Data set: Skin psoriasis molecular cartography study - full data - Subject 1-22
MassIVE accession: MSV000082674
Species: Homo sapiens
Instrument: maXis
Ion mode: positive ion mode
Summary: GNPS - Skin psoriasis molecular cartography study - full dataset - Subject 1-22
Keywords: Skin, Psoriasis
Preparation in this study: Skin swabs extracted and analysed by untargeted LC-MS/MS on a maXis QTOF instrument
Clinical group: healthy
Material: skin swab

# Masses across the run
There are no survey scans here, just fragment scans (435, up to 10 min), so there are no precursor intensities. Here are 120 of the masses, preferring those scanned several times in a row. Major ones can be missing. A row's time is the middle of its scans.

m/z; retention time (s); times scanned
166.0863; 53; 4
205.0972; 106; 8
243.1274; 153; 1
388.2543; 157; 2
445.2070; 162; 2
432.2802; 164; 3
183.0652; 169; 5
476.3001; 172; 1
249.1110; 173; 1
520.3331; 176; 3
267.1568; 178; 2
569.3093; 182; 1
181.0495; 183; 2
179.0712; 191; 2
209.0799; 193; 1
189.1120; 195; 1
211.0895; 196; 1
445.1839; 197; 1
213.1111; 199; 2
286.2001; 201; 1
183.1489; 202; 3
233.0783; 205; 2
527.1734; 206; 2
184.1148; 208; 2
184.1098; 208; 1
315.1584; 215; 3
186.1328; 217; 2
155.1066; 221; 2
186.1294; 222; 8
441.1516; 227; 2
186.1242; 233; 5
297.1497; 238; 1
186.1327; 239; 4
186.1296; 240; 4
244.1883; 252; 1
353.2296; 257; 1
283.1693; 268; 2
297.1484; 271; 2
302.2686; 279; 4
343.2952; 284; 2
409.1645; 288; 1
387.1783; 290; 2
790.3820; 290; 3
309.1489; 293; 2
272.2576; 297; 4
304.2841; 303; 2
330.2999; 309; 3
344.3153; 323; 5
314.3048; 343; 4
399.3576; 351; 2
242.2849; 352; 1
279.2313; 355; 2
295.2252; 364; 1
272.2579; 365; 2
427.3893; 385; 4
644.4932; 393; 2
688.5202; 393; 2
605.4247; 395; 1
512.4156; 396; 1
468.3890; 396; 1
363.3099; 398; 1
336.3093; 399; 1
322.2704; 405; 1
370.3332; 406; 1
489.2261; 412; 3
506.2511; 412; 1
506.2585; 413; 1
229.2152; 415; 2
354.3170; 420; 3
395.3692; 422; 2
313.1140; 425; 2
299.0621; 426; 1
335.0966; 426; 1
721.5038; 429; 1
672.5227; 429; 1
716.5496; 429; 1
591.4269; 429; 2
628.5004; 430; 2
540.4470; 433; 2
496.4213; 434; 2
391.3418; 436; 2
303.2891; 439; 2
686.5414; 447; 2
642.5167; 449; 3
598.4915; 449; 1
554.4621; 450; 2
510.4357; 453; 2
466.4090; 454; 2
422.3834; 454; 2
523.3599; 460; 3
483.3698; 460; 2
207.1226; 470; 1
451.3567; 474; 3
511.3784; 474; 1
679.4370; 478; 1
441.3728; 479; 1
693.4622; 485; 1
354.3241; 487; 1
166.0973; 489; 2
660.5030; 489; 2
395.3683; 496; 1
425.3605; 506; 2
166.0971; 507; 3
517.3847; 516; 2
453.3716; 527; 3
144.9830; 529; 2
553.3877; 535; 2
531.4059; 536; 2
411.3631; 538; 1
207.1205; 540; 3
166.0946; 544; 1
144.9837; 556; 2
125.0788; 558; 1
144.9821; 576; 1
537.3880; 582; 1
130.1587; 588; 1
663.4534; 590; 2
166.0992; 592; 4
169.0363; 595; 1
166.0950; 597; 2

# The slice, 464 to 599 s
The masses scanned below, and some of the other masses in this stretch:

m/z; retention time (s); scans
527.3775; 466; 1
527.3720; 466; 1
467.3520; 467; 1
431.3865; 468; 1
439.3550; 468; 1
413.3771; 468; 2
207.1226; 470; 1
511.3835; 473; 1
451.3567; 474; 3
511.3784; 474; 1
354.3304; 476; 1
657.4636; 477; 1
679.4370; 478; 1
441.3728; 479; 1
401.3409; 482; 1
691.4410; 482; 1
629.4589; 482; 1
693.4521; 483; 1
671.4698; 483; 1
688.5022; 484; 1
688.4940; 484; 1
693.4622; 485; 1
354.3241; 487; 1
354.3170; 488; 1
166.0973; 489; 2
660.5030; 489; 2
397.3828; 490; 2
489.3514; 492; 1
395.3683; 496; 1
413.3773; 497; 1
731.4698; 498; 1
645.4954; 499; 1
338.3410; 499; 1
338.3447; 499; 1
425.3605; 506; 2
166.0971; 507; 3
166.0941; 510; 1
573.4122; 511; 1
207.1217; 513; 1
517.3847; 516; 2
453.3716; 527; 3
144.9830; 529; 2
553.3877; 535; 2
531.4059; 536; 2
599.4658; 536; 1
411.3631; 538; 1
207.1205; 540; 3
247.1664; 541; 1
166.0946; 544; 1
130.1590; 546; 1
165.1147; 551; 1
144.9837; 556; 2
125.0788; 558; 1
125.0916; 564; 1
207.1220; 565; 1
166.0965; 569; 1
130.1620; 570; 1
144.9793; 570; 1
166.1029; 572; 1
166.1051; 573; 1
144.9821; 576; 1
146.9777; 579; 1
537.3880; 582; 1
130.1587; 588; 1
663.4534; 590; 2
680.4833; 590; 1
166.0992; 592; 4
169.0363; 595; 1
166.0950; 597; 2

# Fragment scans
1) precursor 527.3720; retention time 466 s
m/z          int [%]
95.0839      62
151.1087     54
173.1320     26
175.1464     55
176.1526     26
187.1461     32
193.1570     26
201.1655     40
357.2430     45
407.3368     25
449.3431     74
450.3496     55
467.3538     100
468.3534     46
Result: Tentative composition C33H51O5+.

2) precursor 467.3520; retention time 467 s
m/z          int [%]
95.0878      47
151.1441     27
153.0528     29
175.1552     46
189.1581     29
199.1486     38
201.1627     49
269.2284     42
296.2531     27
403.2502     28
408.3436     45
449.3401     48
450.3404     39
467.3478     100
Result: Ion formula C31H47O3+; adduct and structure open. Much of the strong signal is not assigned to this ion.

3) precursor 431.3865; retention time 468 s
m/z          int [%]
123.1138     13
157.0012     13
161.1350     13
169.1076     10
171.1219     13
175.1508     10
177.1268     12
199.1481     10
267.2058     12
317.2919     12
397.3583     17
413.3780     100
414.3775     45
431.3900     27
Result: Tentative composition C29H51O2+.

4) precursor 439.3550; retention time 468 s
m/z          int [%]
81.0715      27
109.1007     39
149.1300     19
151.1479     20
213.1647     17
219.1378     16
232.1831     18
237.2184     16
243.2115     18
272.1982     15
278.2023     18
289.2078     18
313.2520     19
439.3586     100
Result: Tentative composition C30H47O2+.

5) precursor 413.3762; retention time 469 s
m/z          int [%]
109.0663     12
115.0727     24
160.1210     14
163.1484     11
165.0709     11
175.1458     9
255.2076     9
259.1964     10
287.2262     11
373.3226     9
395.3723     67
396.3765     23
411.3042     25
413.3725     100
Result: Small ions: 163.1484 C12H19+.

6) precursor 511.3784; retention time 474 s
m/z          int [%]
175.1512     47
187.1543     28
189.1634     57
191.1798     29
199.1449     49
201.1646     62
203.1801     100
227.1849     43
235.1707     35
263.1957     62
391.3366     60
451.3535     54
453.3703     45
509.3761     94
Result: Ion formula C33H51O4+; adduct and structure open. Much of the strong signal is not assigned to this ion.

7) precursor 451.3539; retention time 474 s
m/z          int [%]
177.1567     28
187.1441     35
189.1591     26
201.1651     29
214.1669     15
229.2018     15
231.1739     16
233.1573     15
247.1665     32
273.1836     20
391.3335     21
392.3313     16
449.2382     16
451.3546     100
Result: Ion formula C31H47O2+; adduct and structure open. This scan alone may not settle the call. Much of the strong signal is not assigned to this ion.

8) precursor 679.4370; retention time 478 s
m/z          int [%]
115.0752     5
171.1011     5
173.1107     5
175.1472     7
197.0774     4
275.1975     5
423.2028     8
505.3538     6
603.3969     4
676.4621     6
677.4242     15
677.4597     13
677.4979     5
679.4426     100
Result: Ion formula C36H64NaO10+; adduct and structure open. This scan alone may not settle the call.

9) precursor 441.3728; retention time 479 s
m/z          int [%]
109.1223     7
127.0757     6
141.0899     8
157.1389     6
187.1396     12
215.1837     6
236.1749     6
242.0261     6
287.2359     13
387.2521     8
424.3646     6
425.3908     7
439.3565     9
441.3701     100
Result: Tentative composition C30H49O2+.

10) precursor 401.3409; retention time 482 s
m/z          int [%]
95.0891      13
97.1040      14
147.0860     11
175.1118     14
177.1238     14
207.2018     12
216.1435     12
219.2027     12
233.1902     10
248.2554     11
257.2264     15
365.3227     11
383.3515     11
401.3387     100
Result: Ion formula C27H45O2+; adduct and structure open.

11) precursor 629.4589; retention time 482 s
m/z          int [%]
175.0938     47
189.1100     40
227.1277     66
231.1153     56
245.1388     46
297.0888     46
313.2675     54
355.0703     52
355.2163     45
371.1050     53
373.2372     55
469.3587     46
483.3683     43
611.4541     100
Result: Tentative composition C35H65O9+. This scan alone may not settle the call. Much of the strong signal is not assigned to this ion.

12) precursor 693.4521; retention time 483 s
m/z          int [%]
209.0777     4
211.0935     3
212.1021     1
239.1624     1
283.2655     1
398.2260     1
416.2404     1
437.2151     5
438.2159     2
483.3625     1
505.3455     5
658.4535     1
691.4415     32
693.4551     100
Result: Ion formula C37H66NaO10+; adduct and structure open.

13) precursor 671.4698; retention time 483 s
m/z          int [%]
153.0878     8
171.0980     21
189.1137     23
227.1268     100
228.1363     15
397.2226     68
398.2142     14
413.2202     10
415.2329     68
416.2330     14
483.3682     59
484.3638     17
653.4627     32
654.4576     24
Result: Tentative composition C37H67O10+.
Peaks:
  m/z 653.4627 C37H65O9+ (loss of H2O)
  m/z 483.3682 C28H51O6+
  m/z 415.2329 C21H35O8+
  m/z 397.2226 C21H33O7+
  m/z 227.1268 C12H19O4+

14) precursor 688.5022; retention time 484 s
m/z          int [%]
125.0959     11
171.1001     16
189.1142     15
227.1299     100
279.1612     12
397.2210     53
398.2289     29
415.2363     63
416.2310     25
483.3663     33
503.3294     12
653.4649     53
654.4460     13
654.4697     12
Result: Ion formula C37H70NO10+; adduct and structure open. Estimated probability 0.91. Class: Glycerolipids. This scan alone may not settle the call.
Peaks:
  m/z 653.4649 C37H65O9+ (loss of H2O + NH3)
  m/z 483.3663 C28H51O6+
  m/z 398.2289 C21H34O7+•
  m/z 279.1612 C19H21NO+•
  m/z 227.1299 C15H17NO+•
  m/z 189.1142 C12H15NO+•
  m/z 171.1001 C9H15O3+
  m/z 125.0959 C8H13O+

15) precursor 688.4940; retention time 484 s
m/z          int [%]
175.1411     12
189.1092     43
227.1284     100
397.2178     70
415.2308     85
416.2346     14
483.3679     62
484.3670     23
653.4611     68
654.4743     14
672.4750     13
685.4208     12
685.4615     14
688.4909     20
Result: Tentative composition C37H70NO10+.
Peaks:
  m/z 688.4909 precursor
  m/z 672.4750 C37H68O10+•
  m/z 654.4743 C37H66O9+•
  m/z 653.4611 C37H65O9+ (loss of H2O + NH3)
  m/z 483.3679 C28H51O6+
  m/z 415.2308 C21H35O8+
  m/z 227.1284 C12H19O4+

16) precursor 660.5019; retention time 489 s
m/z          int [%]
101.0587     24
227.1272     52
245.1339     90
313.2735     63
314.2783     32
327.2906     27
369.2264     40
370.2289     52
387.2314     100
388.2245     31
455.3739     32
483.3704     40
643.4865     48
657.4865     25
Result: Ion formula C36H70NO9+; adduct and structure open. This scan alone may not settle the call.

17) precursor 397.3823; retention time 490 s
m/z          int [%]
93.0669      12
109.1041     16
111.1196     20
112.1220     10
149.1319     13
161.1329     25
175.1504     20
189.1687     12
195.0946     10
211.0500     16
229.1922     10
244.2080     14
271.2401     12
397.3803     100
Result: Tentative composition C29H49+.

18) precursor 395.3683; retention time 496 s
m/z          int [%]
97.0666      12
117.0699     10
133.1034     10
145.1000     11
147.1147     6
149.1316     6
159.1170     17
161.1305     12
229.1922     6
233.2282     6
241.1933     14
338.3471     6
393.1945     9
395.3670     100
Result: Ion formula C29H47+; adduct and structure open. This scan alone may not settle the call.

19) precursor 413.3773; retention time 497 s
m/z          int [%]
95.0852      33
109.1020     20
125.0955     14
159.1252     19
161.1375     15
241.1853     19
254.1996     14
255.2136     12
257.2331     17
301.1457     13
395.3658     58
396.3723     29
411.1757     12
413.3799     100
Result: Ion formula C29H49O+; adduct and structure open.

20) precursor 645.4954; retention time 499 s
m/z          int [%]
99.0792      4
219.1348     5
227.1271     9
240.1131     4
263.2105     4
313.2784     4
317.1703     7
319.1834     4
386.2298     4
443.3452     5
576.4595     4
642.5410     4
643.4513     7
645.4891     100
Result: Tentative composition C34H70NaO9+. This ion alone may not settle the call.

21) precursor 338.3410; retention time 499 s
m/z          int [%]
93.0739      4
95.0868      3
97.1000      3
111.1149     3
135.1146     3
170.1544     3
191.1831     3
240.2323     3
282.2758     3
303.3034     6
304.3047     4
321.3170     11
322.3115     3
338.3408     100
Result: Probably FA 22:1 amide, C22H43NO, as [M+H]+.

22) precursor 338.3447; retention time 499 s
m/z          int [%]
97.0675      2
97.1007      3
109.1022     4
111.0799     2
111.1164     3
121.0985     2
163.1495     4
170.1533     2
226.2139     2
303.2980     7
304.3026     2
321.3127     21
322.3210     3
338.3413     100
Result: Small ions: 111.1164 C8H15+, 109.1022 C8H13+, 97.1007 C7H13+.

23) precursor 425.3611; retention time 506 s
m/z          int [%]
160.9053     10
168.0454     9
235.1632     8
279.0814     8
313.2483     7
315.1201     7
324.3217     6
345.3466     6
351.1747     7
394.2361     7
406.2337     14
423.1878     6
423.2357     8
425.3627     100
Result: Ion formula C24H50NaO4+; adduct and structure open. This ion alone may not settle the call.

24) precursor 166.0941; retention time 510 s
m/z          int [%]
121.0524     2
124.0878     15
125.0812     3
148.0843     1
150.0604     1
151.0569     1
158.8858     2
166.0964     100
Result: Tentative composition C6H13N3NaO+. This scan alone may not settle the call. Estimated probability 0.53.
Peaks:
  m/z 166.0964 precursor
  m/z 148.0843 C6H11N3Na+ (loss of H2O)
  m/z 124.0878 C6H10N3+

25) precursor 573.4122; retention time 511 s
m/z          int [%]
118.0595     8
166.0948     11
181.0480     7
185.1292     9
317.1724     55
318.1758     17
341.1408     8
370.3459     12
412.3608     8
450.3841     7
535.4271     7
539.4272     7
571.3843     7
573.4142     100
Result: Tentative composition C33H58NaO6+. Estimated probability 0.63.
Peaks:
  m/z 573.4142 precursor
  m/z 317.1724 C17H26NaO4+

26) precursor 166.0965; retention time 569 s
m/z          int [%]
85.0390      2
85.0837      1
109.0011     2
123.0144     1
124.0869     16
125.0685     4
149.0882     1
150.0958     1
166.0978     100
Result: Ion C8H12N3O+, likely [M+H]+ of C8H11N3O; structure open. This scan alone may not settle the call. Estimated probability 0.77.
Peaks:
  m/z 166.0978 precursor
  m/z 124.0869 C6H10N3+ (loss of C2H2O)
  m/z 85.0390 C3H5N2O+ (loss of C5H7N)

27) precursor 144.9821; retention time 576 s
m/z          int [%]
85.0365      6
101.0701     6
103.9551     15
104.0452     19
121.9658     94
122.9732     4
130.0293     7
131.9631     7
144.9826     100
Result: Likely inorganic or metal-containing ion. Estimated probability 0.80.

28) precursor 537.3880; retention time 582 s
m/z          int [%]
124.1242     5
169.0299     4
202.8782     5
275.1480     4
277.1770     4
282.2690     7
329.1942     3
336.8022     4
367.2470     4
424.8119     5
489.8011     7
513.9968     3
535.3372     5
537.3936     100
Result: Unassigned.

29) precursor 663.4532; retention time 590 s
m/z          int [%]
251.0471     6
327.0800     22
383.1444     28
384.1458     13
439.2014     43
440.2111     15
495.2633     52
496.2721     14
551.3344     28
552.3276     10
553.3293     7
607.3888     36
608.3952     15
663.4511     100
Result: C42H63O4P, [M+H]+: Tris(2,4-di-tert-butylphenyl)phosphate or an isomer (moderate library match). CC(C)(C)c1ccc(OP(=O)(Oc2ccc(C(C)(C)C)cc2C(C)(C)C)Oc2ccc(C(C)(C)C)cc2C(C)(C)C)c(C(C)(C)C)c1. (Organic phosphoric acids and derivatives).
Peaks:
  m/z 663.4511 precursor
  m/z 608.3952 C38H57O4P+•
  m/z 607.3888 C38H56O4P+ (loss of C4H8)
  m/z 496.2721 C30H41O4P+•
  m/z 495.2633 C30H40O4P+
  m/z 440.2111 C26H33O4P+•
  m/z 439.2014 C26H32O4P+

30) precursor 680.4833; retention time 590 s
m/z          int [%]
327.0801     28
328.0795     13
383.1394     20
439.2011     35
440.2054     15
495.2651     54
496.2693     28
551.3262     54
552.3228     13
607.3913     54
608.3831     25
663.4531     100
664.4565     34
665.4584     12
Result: Appears at about the same time as scan 29, and together they fit one molecule, C42H63O4P, as [M+H]+ there and [M+NH4]+ here. So this ion is probably C42H67NO4P+.
Peaks:
  m/z 663.4531 C42H64O4P+ (loss of NH3)
  m/z 608.3831 C37H55NO4P+ (loss of C5H12)
  m/z 607.3913 C38H56O4P+ (loss of C4H11N)
  m/z 552.3228 C33H47NO4P+
  m/z 551.3262 C34H48O4P+
  m/z 495.2651 C30H40O4P+
  m/z 439.2011 C26H32O4P+
  m/z 383.1394 C22H24O4P+

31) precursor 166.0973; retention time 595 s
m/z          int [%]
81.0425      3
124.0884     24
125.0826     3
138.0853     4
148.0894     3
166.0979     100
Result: Ion C8H12N3O+, likely [M+H]+ of C8H11N3O; structure open.

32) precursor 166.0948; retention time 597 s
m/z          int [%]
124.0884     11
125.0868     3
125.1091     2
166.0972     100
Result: Ion C8H12N3O+, likely [M+H]+ of C8H11N3O; structure open.

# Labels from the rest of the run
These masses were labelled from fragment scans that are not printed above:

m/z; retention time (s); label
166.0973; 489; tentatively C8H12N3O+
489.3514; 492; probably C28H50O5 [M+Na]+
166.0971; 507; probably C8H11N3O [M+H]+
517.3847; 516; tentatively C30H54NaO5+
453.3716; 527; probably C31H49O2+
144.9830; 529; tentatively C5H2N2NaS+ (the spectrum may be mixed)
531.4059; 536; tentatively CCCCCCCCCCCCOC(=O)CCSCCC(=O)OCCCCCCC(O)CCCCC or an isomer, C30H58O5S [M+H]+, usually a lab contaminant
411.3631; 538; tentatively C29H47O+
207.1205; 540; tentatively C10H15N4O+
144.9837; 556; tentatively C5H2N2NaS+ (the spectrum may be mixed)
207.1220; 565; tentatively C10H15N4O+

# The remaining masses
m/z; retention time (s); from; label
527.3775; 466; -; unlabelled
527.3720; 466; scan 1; tentatively C33H51O5+
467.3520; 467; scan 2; probably C31H47O3+ (the spectrum may be mixed)
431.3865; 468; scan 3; tentatively C29H51O2+
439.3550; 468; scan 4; tentatively C30H47O2+
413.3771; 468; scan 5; unlabelled
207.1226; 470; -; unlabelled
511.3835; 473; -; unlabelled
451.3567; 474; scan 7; probably C31H47O2+ (the spectrum may be mixed)
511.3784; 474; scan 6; probably C33H51O4+ (the spectrum may be mixed)
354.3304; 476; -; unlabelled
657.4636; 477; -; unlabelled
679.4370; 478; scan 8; probably C36H64NaO10+
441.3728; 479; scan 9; tentatively C30H49O2+
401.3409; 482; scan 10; probably C27H45O2+
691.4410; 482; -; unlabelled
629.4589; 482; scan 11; tentatively C35H65O9+ (the spectrum may be mixed)
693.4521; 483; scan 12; probably C37H66NaO10+
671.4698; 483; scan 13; tentatively C37H67O10+
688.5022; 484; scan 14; probably C37H70NO10+
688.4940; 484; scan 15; tentatively C37H70NO10+
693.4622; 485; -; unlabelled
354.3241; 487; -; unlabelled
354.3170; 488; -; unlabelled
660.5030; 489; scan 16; probably C36H70NO9+
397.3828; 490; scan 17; tentatively C29H49+
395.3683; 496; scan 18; probably C29H47+
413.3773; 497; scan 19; probably C29H49O+
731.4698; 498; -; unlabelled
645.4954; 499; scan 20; tentatively C34H70NaO9+
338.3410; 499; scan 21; likely FA 22:1 amide, C22H43NO [M+H]+, usually a lab contaminant
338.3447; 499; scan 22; unlabelled
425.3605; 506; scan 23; probably C24H50NaO4+
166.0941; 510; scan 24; tentatively C6H13N3NaO+
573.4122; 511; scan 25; tentatively C33H58NaO6+
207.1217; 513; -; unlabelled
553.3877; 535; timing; probably [M+Na]+ of the molecule that gives 531.4059 (tentatively CCCCCCCCCCCCOC(=O)CCSCCC(=O)OCCCCCCC(O)CCCCC or an isomer), usually a lab contaminant
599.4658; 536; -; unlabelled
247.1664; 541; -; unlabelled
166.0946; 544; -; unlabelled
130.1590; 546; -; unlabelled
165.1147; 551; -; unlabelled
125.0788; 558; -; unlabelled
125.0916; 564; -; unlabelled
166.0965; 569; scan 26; probably C8H11N3O [M+H]+
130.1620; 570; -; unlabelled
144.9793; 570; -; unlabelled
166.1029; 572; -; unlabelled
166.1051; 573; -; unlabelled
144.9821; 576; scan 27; probably an inorganic or metal-containing ion
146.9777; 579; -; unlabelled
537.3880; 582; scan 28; unlabelled
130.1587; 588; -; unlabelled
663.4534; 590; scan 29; tentatively Tris(2,4-di-tert-butylphenyl)phosphate or an isomer, C42H63O4P [M+H]+, usually a lab contaminant
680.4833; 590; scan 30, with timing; probably [M+NH4]+ of the molecule that gives 663.4534 (tentatively Tris(2,4-di-tert-butylphenyl)phosphate or an isomer), usually a lab contaminant
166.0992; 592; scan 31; probably C8H11N3O [M+H]+
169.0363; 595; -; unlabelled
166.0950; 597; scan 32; probably C8H11N3O [M+H]+

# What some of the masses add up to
- At 536 s, 2 masses probably come from one molecule, tentatively CCCCCCCCCCCCOC(=O)CCSCCC(=O)OCCCCCCC(O)CCCCC or an isomer (C30H58O5S), usually a lab contaminant: 531.4059 [M+H]+ and 553.3877 [M+Na]+.
- At 590 s, 2 masses probably come from one molecule, tentatively Tris(2,4-di-tert-butylphenyl)phosphate or an isomer (C42H63O4P), usually a lab contaminant: 663.4534 [M+H]+ and 680.4833 [M+NH4]+.